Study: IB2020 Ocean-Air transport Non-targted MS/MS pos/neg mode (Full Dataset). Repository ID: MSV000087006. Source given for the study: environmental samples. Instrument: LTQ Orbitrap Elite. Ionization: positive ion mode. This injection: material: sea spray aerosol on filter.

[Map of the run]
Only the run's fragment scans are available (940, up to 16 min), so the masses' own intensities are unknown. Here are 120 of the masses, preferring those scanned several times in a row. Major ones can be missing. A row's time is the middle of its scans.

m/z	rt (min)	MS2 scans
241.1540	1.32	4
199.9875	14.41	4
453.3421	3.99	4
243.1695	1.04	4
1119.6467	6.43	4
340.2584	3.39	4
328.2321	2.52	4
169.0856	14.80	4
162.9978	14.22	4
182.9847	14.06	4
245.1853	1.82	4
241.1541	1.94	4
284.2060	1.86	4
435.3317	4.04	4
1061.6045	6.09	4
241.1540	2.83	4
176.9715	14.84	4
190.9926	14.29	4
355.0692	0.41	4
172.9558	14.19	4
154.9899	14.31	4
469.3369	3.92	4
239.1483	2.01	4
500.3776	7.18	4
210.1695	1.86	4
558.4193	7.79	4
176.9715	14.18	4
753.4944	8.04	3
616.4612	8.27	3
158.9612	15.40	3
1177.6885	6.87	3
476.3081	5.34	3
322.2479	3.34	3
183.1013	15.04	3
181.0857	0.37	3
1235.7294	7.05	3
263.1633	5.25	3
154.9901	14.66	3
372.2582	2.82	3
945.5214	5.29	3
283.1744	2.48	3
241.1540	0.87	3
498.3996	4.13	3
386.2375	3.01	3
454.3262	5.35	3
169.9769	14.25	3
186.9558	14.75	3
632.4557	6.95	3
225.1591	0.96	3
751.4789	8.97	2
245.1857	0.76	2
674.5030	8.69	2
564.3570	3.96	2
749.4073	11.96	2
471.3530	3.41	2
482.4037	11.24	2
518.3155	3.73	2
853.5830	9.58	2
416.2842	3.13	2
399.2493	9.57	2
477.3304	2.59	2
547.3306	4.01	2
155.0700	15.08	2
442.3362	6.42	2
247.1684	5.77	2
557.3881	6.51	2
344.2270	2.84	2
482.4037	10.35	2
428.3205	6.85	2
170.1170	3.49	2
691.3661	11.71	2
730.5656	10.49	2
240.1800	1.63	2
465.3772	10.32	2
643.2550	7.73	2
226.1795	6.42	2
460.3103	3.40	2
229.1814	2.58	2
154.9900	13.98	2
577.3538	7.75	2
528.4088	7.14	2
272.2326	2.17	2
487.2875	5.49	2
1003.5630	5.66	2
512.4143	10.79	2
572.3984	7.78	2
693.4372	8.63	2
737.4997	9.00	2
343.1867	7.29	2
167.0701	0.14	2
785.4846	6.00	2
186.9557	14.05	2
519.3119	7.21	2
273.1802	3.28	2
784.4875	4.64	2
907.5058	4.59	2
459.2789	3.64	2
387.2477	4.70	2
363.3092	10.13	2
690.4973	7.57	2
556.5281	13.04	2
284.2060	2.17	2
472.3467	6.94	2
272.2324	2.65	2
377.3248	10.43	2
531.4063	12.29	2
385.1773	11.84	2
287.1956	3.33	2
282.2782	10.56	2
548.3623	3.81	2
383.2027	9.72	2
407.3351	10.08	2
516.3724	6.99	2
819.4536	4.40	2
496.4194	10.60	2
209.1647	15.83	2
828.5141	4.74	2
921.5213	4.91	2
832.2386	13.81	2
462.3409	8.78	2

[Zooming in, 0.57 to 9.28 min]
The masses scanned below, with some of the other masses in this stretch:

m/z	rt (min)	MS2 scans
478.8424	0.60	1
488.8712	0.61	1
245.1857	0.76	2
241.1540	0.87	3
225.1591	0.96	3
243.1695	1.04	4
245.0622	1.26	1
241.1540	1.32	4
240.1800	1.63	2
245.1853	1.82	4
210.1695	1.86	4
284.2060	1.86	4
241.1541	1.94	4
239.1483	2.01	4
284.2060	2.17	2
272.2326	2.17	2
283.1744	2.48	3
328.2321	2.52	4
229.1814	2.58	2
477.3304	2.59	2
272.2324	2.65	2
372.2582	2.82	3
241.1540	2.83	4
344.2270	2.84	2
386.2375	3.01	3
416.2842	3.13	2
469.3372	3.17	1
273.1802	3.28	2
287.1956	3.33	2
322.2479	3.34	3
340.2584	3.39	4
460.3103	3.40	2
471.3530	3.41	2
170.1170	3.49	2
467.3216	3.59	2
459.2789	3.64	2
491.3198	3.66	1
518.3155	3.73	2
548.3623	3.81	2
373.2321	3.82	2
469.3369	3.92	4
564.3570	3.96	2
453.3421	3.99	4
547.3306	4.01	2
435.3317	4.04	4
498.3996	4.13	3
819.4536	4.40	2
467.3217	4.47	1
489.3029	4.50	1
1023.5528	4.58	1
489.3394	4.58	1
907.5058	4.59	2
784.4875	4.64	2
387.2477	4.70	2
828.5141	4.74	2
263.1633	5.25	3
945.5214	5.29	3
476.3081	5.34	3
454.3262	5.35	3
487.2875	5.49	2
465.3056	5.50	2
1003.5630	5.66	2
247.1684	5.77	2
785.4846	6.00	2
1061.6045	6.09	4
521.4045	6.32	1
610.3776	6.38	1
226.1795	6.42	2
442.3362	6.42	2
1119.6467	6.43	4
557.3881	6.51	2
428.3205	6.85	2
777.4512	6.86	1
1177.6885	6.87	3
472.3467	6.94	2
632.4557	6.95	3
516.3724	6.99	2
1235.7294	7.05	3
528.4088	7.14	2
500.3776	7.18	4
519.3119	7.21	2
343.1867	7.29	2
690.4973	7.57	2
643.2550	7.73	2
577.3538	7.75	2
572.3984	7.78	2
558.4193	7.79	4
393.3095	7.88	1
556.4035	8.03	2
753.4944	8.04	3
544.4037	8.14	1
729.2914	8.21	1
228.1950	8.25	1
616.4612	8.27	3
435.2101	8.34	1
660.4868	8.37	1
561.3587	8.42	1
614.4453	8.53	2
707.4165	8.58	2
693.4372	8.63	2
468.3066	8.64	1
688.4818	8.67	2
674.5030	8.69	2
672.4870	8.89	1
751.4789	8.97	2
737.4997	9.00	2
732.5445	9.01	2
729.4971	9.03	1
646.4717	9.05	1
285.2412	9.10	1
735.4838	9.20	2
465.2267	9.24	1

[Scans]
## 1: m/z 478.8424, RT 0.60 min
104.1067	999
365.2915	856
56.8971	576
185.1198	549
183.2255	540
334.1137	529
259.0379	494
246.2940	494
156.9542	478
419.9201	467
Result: Likely inorganic or metal-containing ion. This scan alone may not settle the call. Confidence 0.78.

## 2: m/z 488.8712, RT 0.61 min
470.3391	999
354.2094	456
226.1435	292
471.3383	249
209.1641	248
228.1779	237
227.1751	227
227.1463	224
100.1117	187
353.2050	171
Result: Likely inorganic or metal-containing ion. This scan alone may not settle the call. Confidence 0.77.

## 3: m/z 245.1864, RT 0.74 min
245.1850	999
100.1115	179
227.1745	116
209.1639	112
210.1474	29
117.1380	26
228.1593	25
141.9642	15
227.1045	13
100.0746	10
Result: Losses from the precursor: NH3 to 228.1593. Fragments with one fitting formula: 117.1380 C6H17N2+, 100.1115 C6H14N+.

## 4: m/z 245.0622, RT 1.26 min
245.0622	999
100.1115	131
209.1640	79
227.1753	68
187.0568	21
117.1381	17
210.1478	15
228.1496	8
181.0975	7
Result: Not annotated.

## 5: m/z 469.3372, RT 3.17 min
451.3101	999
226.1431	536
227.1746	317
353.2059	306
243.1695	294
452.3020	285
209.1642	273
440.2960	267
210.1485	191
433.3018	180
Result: C24H45N4O5+; most likely C24H44N4O5 as [M+H]+. No structure assigned. Confidence 0.75. Likely class: Lactams. This scan alone may not settle the call.
Chance of each structure for C24H44N4O5 [M+H]+: O=C1CCCCC(=O)NCCCCCCNC(=O)CC(O)CCC(=O)NCCCCCCN1 (in silico) (7%); O=C1CCCCC(=O)NCCCCC(O)CNC(=O)CCCCC(=O)NCCCCCCN1 (in silico) (3%); none of these (90%)
Peak formulas, by exact mass: 209.1642 C12H21N2O+; 210.1485 C12H20NO2+; 226.1431 C12H20NO3+; 227.1746 C12H23N2O2+; 243.1695 C12H23N2O3+; 353.2059 C18H29N2O5+

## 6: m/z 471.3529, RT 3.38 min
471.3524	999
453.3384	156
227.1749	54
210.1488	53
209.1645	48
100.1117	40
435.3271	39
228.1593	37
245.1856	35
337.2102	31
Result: The ion is C24H47N4O5+. Confidence 0.96. Likely class: Fatty Acyls.
Peak formulas, by exact mass: 100.1117 C6H14N+; 209.1645 C12H21N2O+; 210.1488 C12H20NO2+; 227.1749 C12H23N2O2+; 228.1593 C12H22NO3+; 245.1856 C12H25N2O3+; 471.3524 C24H47N4O5+ (precursor)

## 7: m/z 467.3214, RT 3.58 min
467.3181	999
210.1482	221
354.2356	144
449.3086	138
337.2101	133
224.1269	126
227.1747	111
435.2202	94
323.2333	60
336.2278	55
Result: C24H43N4O5+; most likely C24H42N4O5 as [M+H]+. No structure assigned. Confidence 0.77.
Peak formulas, by exact mass: 210.1482 C12H20NO2+; 224.1269 C12H18NO3+; 227.1747 C12H23N2O2+; 323.2333 C21H29N3+•; 337.2101 C18H29N2O4+; 467.3181 C24H43N4O5+ (precursor)

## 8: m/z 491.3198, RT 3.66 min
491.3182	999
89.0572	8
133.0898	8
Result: Best ion formula, uncertain: C24H44N4NaO5+. This ion alone may not settle the call. Confidence 0.58.

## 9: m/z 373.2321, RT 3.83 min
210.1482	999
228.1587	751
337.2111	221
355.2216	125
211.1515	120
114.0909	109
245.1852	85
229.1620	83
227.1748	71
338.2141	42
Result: Tentatively O=C(O)CCCCC(=O)NCCCCCCNC(=O)CCCCC(=O)O (C18H32N2O6, [M+H]+). Confidence 0.68.
Chance of each structure for C18H32N2O6 [M+H]+: O=C(O)CCCCC(=O)NCCCCCCNC(=O)CCCCC(=O)O (68%); CC1(C)OC(=O)N(CCCCCCN2C(=O)OC(C)(C)C2(C)O)C1(C)O (4%); none of these (28%)
Peak formulas, by exact mass: 114.0909 C6H12NO+; 210.1482 C12H20NO2+; 227.1748 C12H23N2O2+; 228.1587 C12H22NO3+; 245.1852 C12H25N2O3+; 337.2111 C18H29N2O4+ (2 H2O lost); 355.2216 C18H31N2O5+ (H2O lost)

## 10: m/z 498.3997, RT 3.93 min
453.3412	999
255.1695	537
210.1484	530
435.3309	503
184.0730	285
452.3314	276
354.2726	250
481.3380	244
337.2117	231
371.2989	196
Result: Best ion formula, uncertain: C25H56NO8+. The call may need more than this one scan. Confidence 0.58.
Peak formulas, by exact mass: 210.1484 C12H20NO2+; 435.3309 C23H47O7+; 453.3412 C23H49O8+ (C2H7N lost)

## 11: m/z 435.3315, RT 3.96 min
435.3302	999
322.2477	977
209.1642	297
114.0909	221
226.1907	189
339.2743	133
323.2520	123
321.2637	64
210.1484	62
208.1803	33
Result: Best ion formula, uncertain: C24H43N4O3+. Confidence 0.57.
Peak formulas, by exact mass: 114.0909 C6H12NO+; 209.1642 C12H21N2O+; 210.1484 C12H20NO2+; 226.1907 C12H24N3O+; 321.2637 C18H33N4O+; 322.2477 C18H32N3O2+; 339.2743 C18H35N4O2+ (C6H8O lost); 435.3302 C24H43N4O3+ (precursor)

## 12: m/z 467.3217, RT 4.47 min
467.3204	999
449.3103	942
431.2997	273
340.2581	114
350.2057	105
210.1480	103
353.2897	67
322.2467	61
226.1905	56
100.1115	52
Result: C24H43N4O5+; most likely C24H42N4O5 as [M+H]+. No structure assigned. Confidence 0.89.
Peak formulas, by exact mass: 100.1115 C6H14N+; 210.1480 C12H20NO2+; 226.1905 C12H24N3O+; 322.2467 C18H32N3O2+; 340.2581 C18H34N3O3+; 350.2057 C18H28N3O4+; 353.2897 C19H37N4O2+; 431.2997 C24H39N4O3+ (2 H2O lost); 449.3103 C24H41N4O4+ (H2O lost); 467.3204 C24H43N4O5+ (precursor)

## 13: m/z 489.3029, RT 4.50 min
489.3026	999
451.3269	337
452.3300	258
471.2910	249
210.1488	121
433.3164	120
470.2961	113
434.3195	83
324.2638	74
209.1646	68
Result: Comes out with scan 12, and the two masses fit one molecule, C24H42N4O5, as [M+H]+ there and [M+Na]+ here. The ion is then C24H42N4NaO5+.

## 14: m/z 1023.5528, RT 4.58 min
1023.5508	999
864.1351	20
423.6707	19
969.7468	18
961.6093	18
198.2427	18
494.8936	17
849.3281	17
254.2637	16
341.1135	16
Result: The ion is C44H88NaO24+. This ion alone may not settle the call.

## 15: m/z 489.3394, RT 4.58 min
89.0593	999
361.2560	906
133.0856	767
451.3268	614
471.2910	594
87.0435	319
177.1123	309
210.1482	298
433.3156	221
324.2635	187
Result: Fragments with one fitting formula: 133.0856 C6H13O3+, 89.0593 C4H9O2+, 87.0435 C4H7O2+. Commonly read as 133.0856 (polyethylene glycol unit), 89.0593 (polyethylene glycol unit), though other structures fit.

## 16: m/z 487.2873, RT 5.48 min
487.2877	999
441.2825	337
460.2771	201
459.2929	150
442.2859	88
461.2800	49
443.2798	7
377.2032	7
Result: Losses from the precursor: HCN to 460.2771, CO to 459.2929, CH2O2 to 441.2825.

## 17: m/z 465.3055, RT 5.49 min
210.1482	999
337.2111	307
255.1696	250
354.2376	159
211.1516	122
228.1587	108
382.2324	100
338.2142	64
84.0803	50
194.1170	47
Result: Best ion formula, uncertain: C24H41N4O5+. Confidence 0.51.
Peak formulas, by exact mass: 84.0803 C5H10N+; 194.1170 C11H16NO2+; 210.1482 C12H20NO2+; 228.1587 C12H22NO3+; 255.1696 C13H23N2O3+; 337.2111 C18H29N2O4+; 354.2376 C18H32N3O4+; 382.2324 C19H32N3O5+ (C5H9N lost)

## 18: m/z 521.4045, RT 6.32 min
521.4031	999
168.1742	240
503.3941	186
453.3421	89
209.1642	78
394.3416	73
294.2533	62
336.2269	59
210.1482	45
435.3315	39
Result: C29H53N4O4+; most likely C29H52N4O4 as [M+H]+. No structure assigned. Confidence 0.81.
Peak formulas, by exact mass: 168.1742 C11H22N+; 209.1642 C12H21N2O+; 210.1482 C12H20NO2+; 294.2533 C17H32N3O+; 336.2269 C18H30N3O3+; 394.3416 C23H44N3O2+; 435.3315 C24H43N4O3+ (C5H10O lost); 453.3421 C24H45N4O4+ (C5H8 lost); 503.3941 C29H51N4O3+ (H2O lost); 521.4031 C29H53N4O4+ (precursor)

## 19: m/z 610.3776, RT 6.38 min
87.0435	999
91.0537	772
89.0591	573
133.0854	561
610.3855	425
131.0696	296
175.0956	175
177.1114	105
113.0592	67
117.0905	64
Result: Likely OCCOCCOCCOCCOCCOCCOCCOCCOCCOCCOCCOCc1ccccc1 (C29H52O12, [M+NH4]+). Confidence 0.73. Likely class: Benzene and substituted derivatives.
Chance of each structure for C29H52O12 [M+NH4]+: OCCOCCOCCOCCOCCOCCOCCOCCOCCOCCOCCOCc1ccccc1 (73%); none of these (27%)
Peak formulas, by exact mass: 87.0435 C4H7O2+; 89.0591 C4H9O2+ from *CCOCCO; 91.0537 C7H7+ benzyl/tropylium; 113.0592 C6H9O2+; 117.0905 C6H13O2+; 131.0696 C6H11O3+; 133.0854 C6H13O3+ from *CCOCCOCCO; 175.0956 C8H15O4+; 177.1114 C8H17O4+ from *CCOCCOCCOCCO

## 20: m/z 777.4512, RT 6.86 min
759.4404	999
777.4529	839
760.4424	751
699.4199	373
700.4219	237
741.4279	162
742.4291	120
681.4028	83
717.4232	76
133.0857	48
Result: Losses from the precursor: H2O to 759.4404, 2 H2O to 741.4279.

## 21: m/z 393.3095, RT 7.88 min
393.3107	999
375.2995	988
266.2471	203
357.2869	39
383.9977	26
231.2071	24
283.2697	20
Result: The ion is C23H41N2O3+. Confidence 0.99.
Peak formulas, by exact mass: 266.2471 C17H32NO+; 375.2995 C23H39N2O2+ (H2O lost); 393.3107 C23H41N2O3+ (precursor)

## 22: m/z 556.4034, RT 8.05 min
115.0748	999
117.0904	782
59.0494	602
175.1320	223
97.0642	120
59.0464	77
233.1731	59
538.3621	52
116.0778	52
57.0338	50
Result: C27H58NO10+; most likely C27H54O10 as [M+NH4]+. No structure assigned. Confidence 0.93.
Peak formulas, by exact mass: 57.0338 C3H5O+; 59.0494 C3H7O+; 97.0642 C6H9O+; 115.0748 C6H11O2+; 117.0904 C6H13O2+; 175.1320 C9H19O3+; 233.1731 C12H25O4+

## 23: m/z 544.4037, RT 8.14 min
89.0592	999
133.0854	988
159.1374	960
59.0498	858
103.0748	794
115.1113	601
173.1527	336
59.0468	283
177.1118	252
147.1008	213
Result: C26H58NO10+; most likely C26H54O10 as [M+NH4]+. No structure assigned. Confidence 0.95. Likely class: Organooxygen compounds.
Peak formulas, by exact mass: 59.0498 C3H7O+; 89.0592 C4H9O2+; 103.0748 C5H11O2+; 115.1113 C7H15O+; 133.0854 C6H13O3+; 147.1008 C7H15O3+; 159.1374 C9H19O2+; 173.1527 C10H21O2+; 177.1118 C8H17O4+

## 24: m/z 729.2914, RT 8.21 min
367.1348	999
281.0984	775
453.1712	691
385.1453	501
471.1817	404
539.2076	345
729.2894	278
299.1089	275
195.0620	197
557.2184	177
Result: C32H50NaO17+; most likely C32H50O17 as [M+Na]+. No structure assigned. Confidence 0.99. Likely class: Carboxylic acids and derivatives.
Chance of each structure for C32H50O17 [M+Na]+: CC(O)CC(=O)OC(C)CC(=O)OC(C)CC(=O)OC(C)CC(=O)OC(C)CC(=O)OC(C)CC(=O)OC(C)CC(=O)OC(C)CC(=O)O (in silico) (23%); none of these (77%)
Peak formulas, by exact mass: 195.0620 C8H12NaO4+; 281.0984 C12H18NaO6+; 299.1089 C12H20NaO7+; 367.1348 C16H24NaO8+; 385.1453 C16H26NaO9+; 453.1712 C20H30NaO10+; 471.1817 C20H32NaO11+; 539.2076 C24H36NaO12+; 557.2184 C24H38NaO13+; 729.2894 C32H50NaO17+ (precursor)

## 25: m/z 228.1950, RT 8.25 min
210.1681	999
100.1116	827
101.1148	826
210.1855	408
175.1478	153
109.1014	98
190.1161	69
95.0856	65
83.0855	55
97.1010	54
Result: The ion is C13H26NO2+. This scan alone may not settle the call.

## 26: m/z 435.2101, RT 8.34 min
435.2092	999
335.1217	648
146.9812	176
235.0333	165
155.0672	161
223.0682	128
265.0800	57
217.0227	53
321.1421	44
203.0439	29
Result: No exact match. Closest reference: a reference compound, CCCCOCCOP(=O)(OCCOCCCC)OCCOCCC(C)O ([M+Na]+ 437.2275), shifted by -2.0157 (-H2). Formula C18H37O8P, [M+Na]+. Likely change: two fewer hydrogens (one more ring or double bond). The scaffold is a hypothesis.
Peak formulas, by exact mass: 146.9812 C2H5NaO4P+; 155.0672 C6H12NaO3+; 203.0439 C6H13NaO4P+; 217.0227 C6H11NaO5P+; 235.0333 C6H13NaO6P+; 321.1421 C12H27NaO6P+; 335.1217 C12H25NaO7P+; 435.2092 C18H37NaO8P+ (precursor)

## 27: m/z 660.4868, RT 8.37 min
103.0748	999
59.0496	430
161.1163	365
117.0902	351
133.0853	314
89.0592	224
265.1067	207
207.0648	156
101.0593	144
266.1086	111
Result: C32H70NO12+; most likely C32H66O12 as [M+NH4]+. No structure assigned. Confidence 0.91.
Chance of each structure for C32H66O12 [M+NH4]+: CCOCC(O)COC(C)COC(C)COC(C)COC(C)COC(C)COC(C)COC(C)COC(C)COC(C)CO (7%); CC(CO)OCC(C)OCC(C)OCC(C)OCC(C)OCC(C)OCC(C)OCC(C)OCC(C)OCC(C)OCCO (in silico) (6%); none of these (87%)
Peak formulas, by exact mass: 59.0496 C3H7O+; 89.0592 C4H9O2+; 101.0593 C5H9O2+; 103.0748 C5H11O2+; 117.0902 C6H13O2+; 133.0853 C6H13O3+; 161.1163 C8H17O3+; 207.0648 C11H11O4+; 265.1067 C14H17O5+

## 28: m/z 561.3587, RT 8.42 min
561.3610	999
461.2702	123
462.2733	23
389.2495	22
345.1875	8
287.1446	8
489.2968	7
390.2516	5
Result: Best ion formula, uncertain: C27H54NaO10+. Confidence 0.60.
Peak formulas, by exact mass: 287.1446 C12H24NaO6+; 345.1875 C15H30NaO7+; 389.2495 C18H38NaO7+; 461.2702 C21H42NaO9+; 561.3610 C27H54NaO10+ (precursor)

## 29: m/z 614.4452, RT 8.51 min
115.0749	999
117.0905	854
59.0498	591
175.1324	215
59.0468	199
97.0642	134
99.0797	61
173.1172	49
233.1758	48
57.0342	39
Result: C30H64NO11+; most likely C30H60O11 as [M+NH4]+. No structure assigned. Confidence 0.94. Likely class: Organooxygen compounds.
Peak formulas, by exact mass: 59.0498 C3H7O+; 97.0642 C6H9O+; 99.0797 C6H11O+; 115.0749 C6H11O2+; 117.0905 C6H13O2+; 173.1172 C9H17O3+; 175.1324 C9H19O3+

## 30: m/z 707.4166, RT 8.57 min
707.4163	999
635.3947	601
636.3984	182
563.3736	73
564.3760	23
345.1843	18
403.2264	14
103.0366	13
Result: C33H64NaO14+; most likely C33H64O14 as [M+Na]+. No structure assigned. Confidence 0.81. Likely class: Carboxylic acids and derivatives. This ion alone may not settle the call.
Peak formulas, by exact mass: 563.3736 C27H56NaO10+; 635.3947 C30H60NaO12+ (C3H4O2 lost); 707.4163 C33H64NaO14+ (precursor)

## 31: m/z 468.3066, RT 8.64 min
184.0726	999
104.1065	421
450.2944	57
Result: The ion is C22H47NO7P+. Confidence 1.00. Likely class: Glycerophospholipids.
Peak formulas, by exact mass: 104.1065 C5H14NO+; 184.0726 C5H15NO4P+

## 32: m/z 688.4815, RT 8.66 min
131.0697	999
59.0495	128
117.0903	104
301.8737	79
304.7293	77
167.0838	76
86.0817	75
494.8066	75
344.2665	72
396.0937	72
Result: C33H70NO13+; most likely C33H66O13 as [M+NH4]+. No structure assigned. This scan alone may not settle the call. Confidence 0.91.
Chance of each structure for C33H66O13 [M+NH4]+: CC(O)COC(C)COC(C)COC(C)COC(C)COC(C)COC(C)COC(C)COC(C)COC(C)COC(C)C(=O)O (in silico) (11%); CC(O)COC(C)COC(C)COC(C)COC(C)COC(C)COC(C)COC(C)COC(C)COC(C)COCCC(=O)O (6%); none of these (83%)
Peak formulas, by exact mass: 59.0495 C3H7O+; 117.0903 C6H13O2+; 131.0697 C6H11O3+

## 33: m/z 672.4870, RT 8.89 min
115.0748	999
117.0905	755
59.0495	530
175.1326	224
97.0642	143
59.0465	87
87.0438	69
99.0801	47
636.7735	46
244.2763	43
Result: C33H70NO12+; most likely C33H66O12 as [M+NH4]+. No structure assigned. Confidence 0.93.
Peak formulas, by exact mass: 59.0495 C3H7O+; 87.0438 C4H7O2+; 97.0642 C6H9O+; 99.0801 C6H11O+; 115.0748 C6H11O2+; 117.0905 C6H13O2+; 175.1326 C9H19O3+

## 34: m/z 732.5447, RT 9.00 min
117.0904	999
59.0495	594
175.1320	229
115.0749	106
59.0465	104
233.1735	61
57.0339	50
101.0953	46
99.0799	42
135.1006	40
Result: Likely PPG (12), CC(O)COC(C)COC(C)COC(C)COC(C)COC(C)COC(C)COC(C)COC(C)COC(C)COC(C)COC(C)CO (C36H74O13, [M+NH4]+). Confidence 0.88. Likely class: Organooxygen compounds.
Chance of each structure for C36H74O13 [M+NH4]+: PPG (12), CC(O)COC(C)COC(C)COC(C)COC(C)COC(C)COC(C)COC(C)COC(C)COC(C)COC(C)COC(C)CO (88%); none of these (12%)
Peak formulas, by exact mass: 57.0339 C3H5O+; 59.0495 C3H7O+; 99.0799 C6H11O+; 101.0953 C6H13O+; 115.0749 C6H11O2+; 117.0904 C6H13O2+; 175.1320 C9H19O3+; 233.1735 C12H25O4+

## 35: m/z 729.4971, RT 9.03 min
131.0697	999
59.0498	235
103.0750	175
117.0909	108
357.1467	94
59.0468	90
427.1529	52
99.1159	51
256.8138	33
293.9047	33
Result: Best ion formula, uncertain: C36H73O14+. This scan alone may not settle the call. Confidence 0.81.
Peak formulas, by exact mass: 59.0498 C3H7O+; 99.1159 C7H15+; 103.0750 C5H11O2+; 117.0909 C6H13O2+; 131.0697 C6H11O3+

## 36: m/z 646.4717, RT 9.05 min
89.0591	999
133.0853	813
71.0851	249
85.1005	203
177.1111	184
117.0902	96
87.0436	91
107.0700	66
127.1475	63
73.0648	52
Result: C31H68NO12+; most likely C31H64O12 as [M+NH4]+. No structure assigned. Confidence 0.98. Likely class: Organooxygen compounds.
Chance of each structure for C31H64O12 [M+NH4]+: CCCCCCCCCOCCOCCOCCOCCOCCOCCOCCOCCOCCOCCOCCO (45%); none of these (55%)
Peak formulas, by exact mass: 71.0851 C5H11+; 73.0648 C4H9O+; 85.1005 C6H13+; 87.0436 C4H7O2+; 89.0591 C4H9O2+; 107.0700 C4H11O3+; 117.0902 C6H13O2+; 127.1475 C9H19+; 133.0853 C6H13O3+; 177.1111 C8H17O4+

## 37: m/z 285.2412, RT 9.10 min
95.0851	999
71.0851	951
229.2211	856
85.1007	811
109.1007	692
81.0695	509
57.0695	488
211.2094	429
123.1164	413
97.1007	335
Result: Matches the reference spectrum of MG 14:0: C17H34O4, ion [M+H-H2O]+. Branching and the place of the chain on the backbone are not determined. Compound class: monoacylglycerol.
Peak formulas, by exact mass: 57.0695 C4H9+; 71.0851 C5H11+; 81.0695 C6H9+; 85.1007 C6H13+; 95.0851 C7H11+; 97.1007 C7H13+; 109.1007 C8H13+; 123.1164 C9H15+

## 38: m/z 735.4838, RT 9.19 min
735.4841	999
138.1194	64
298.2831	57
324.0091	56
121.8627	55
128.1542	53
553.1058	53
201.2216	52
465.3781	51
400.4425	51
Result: Best ion formula, uncertain: C36H72NaO13+. This ion alone may not settle the call.

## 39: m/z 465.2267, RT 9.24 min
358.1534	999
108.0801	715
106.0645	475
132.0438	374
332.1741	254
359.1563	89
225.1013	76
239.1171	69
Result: C29H29N4O2+; most likely C29H28N4O2 as [M+H]+. No structure assigned. Confidence 0.99. Likely class: Benzene and substituted derivatives.
Peak formulas, by exact mass: 106.0645 C7H8N+; 108.0801 C7H10N+; 132.0438 C8H6NO+; 225.1013 C14H13N2O+; 239.1171 C15H15N2O+; 332.1741 C21H22N3O+; 358.1534 C22H20N3O2+

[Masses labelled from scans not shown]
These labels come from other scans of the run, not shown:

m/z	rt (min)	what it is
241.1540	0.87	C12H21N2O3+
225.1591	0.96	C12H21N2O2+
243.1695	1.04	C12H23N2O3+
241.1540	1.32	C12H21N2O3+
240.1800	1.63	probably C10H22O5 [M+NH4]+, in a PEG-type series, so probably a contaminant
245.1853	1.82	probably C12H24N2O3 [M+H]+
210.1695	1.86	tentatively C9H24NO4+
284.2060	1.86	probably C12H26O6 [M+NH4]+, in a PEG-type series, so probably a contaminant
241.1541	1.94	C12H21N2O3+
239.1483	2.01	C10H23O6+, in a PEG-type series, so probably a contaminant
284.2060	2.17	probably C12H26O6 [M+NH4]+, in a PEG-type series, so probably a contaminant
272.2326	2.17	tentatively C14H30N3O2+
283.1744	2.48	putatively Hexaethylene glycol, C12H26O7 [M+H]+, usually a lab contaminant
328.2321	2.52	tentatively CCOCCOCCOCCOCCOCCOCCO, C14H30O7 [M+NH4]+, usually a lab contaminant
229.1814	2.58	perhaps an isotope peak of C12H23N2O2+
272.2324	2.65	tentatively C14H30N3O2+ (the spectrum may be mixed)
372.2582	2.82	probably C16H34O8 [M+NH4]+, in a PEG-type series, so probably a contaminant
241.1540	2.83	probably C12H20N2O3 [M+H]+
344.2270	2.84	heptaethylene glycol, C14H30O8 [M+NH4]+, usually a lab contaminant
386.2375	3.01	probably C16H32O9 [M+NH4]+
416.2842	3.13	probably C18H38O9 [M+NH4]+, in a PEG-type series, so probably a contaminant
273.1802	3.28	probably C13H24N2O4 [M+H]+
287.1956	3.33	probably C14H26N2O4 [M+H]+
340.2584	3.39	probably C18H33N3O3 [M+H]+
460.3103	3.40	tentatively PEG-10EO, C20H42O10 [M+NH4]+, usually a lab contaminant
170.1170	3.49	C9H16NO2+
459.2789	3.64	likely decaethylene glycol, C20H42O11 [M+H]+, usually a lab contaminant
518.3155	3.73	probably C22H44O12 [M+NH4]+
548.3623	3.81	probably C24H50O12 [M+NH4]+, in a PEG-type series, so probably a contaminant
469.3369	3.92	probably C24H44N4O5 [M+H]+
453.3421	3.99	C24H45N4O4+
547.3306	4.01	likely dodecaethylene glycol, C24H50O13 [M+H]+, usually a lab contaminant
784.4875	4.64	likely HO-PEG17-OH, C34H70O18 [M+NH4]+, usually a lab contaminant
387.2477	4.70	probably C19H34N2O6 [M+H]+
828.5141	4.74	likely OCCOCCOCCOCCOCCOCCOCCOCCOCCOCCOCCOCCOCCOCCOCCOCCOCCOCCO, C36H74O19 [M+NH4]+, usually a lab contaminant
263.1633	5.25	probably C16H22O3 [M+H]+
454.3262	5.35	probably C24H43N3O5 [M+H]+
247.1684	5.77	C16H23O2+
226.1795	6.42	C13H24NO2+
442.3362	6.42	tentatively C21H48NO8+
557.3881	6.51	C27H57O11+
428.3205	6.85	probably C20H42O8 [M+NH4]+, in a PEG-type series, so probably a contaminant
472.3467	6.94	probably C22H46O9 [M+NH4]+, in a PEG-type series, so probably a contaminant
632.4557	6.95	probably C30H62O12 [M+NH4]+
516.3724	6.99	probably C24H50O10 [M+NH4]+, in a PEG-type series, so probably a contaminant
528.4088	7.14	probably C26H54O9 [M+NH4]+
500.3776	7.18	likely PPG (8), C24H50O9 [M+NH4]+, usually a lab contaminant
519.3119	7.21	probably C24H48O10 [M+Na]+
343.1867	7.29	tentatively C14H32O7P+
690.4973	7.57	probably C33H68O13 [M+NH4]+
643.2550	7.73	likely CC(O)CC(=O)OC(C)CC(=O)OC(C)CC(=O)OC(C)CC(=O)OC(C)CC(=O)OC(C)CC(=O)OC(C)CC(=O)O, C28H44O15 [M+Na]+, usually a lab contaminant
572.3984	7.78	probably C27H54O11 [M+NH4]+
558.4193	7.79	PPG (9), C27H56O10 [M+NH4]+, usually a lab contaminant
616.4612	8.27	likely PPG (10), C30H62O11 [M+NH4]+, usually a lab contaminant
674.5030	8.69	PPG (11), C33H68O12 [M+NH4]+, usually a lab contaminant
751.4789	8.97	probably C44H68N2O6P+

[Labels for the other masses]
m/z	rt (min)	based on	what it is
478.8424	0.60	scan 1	probably an inorganic or metal-containing ion
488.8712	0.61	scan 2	probably an inorganic or metal-containing ion
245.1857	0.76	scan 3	not assigned
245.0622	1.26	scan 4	not assigned
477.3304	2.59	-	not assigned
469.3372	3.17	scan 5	probably C24H44N4O5 [M+H]+
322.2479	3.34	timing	probably [M+H-H2O]+ of the molecule that gives 340.2584 (C18H33N3O3)
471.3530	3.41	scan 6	C24H47N4O5+
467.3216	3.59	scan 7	probably C24H42N4O5 [M+H]+
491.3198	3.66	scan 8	tentatively C24H44N4NaO5+
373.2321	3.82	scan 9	tentatively O=C(O)CCCCC(=O)NCCCCCCNC(=O)CCCCC(=O)O, C18H32N2O6 [M+H]+, usually a lab contaminant
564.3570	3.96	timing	probably [M+NH4]+ of the molecule that gives 547.3306 (likely dodecaethylene glycol), usually a lab contaminant
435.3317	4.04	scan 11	tentatively C24H43N4O3+
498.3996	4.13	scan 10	tentatively C25H56NO8+
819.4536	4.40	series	likely an ethoxylated polymer, in a series with steps of C2H4O
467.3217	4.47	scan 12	probably C24H42N4O5 [M+H]+
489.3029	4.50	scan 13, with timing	probably [M+Na]+ of the molecule that gives 467.3217 (C24H42N4O5)
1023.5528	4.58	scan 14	probably C44H88NaO24+
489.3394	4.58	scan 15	not assigned
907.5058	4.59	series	likely an ethoxylated polymer, in a series with steps of C2H4O
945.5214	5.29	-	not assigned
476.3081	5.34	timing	probably [M+Na]+ of the molecule that gives 454.3262 (C24H43N3O5)
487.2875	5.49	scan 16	not assigned
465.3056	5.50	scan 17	tentatively C24H41N4O5+
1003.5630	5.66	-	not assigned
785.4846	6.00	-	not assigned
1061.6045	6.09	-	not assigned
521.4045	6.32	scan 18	probably C29H52N4O4 [M+H]+
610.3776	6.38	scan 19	likely OCCOCCOCCOCCOCCOCCOCCOCCOCCOCCOCCOCc1ccccc1, C29H52O12 [M+NH4]+, usually a lab contaminant
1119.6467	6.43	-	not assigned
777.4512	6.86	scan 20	not assigned
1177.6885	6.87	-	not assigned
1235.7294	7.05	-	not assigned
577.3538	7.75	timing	probably [M+Na]+ of the molecule that gives 572.3984 (C27H54O11)
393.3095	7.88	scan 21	C23H41N2O3+
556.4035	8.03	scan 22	probably C27H54O10 [M+NH4]+
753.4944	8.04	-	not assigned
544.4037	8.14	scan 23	probably C26H54O10 [M+NH4]+
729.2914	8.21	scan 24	probably C32H50O17 [M+Na]+
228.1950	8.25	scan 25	probably C13H26NO2+
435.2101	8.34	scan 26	probably C18H37O8P [M+Na]+
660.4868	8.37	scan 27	probably C32H66O12 [M+NH4]+
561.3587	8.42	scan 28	tentatively C27H54NaO10+
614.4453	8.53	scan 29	probably C30H60O11 [M+NH4]+
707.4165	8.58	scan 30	probably C33H64O14 [M+Na]+
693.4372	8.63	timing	probably [M+Na]+ of the molecule that gives 688.4818 (C33H66O13)
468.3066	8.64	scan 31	C22H47NO7P+
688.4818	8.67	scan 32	probably C33H66O13 [M+NH4]+
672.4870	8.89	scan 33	probably C33H66O12 [M+NH4]+
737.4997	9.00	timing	probably [M+Na]+ of the molecule that gives 732.5445 (likely PPG (12)), usually a lab contaminant
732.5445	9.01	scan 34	likely PPG (12), C36H74O13 [M+NH4]+, usually a lab contaminant
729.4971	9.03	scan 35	tentatively C36H73O14+
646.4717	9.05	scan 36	probably C31H64O12 [M+NH4]+
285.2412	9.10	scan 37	putatively MG 14:0, C17H34O4 [M+H-H2O]+
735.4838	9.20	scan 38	tentatively C36H72NaO13+
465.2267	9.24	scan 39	probably C29H28N4O2 [M+H]+

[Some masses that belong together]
- At 3.39 min, 2 masses probably come from one molecule, C18H33N3O3: 340.2584 [M+H]+ and 322.2479 [M+H-H2O]+.
- At 4.01 min, 2 masses probably come from one molecule, likely dodecaethylene glycol (C24H50O13), usually a lab contaminant: 547.3306 [M+H]+ and 564.3570 [M+NH4]+.
- At 4.47 min, 2 masses probably come from one molecule, C24H42N4O5: 467.3217 [M+H]+ and 489.3029 [M+Na]+.
- At 5.35 min, 2 masses probably come from one molecule, C24H43N3O5: 454.3262 [M+H]+ and 476.3081 [M+Na]+.
- At 7.78 min, 2 masses probably come from one molecule, C27H54O11: 572.3984 [M+NH4]+ and 577.3538 [M+Na]+.
- At 8.67 min, 2 masses probably come from one molecule, C33H66O13: 688.4818 [M+NH4]+ and 693.4372 [M+Na]+.
- At 9.01 min, 2 masses probably come from one molecule, likely PPG (12) (C36H74O13), usually a lab contaminant: 732.5445 [M+NH4]+ and 737.4997 [M+Na]+.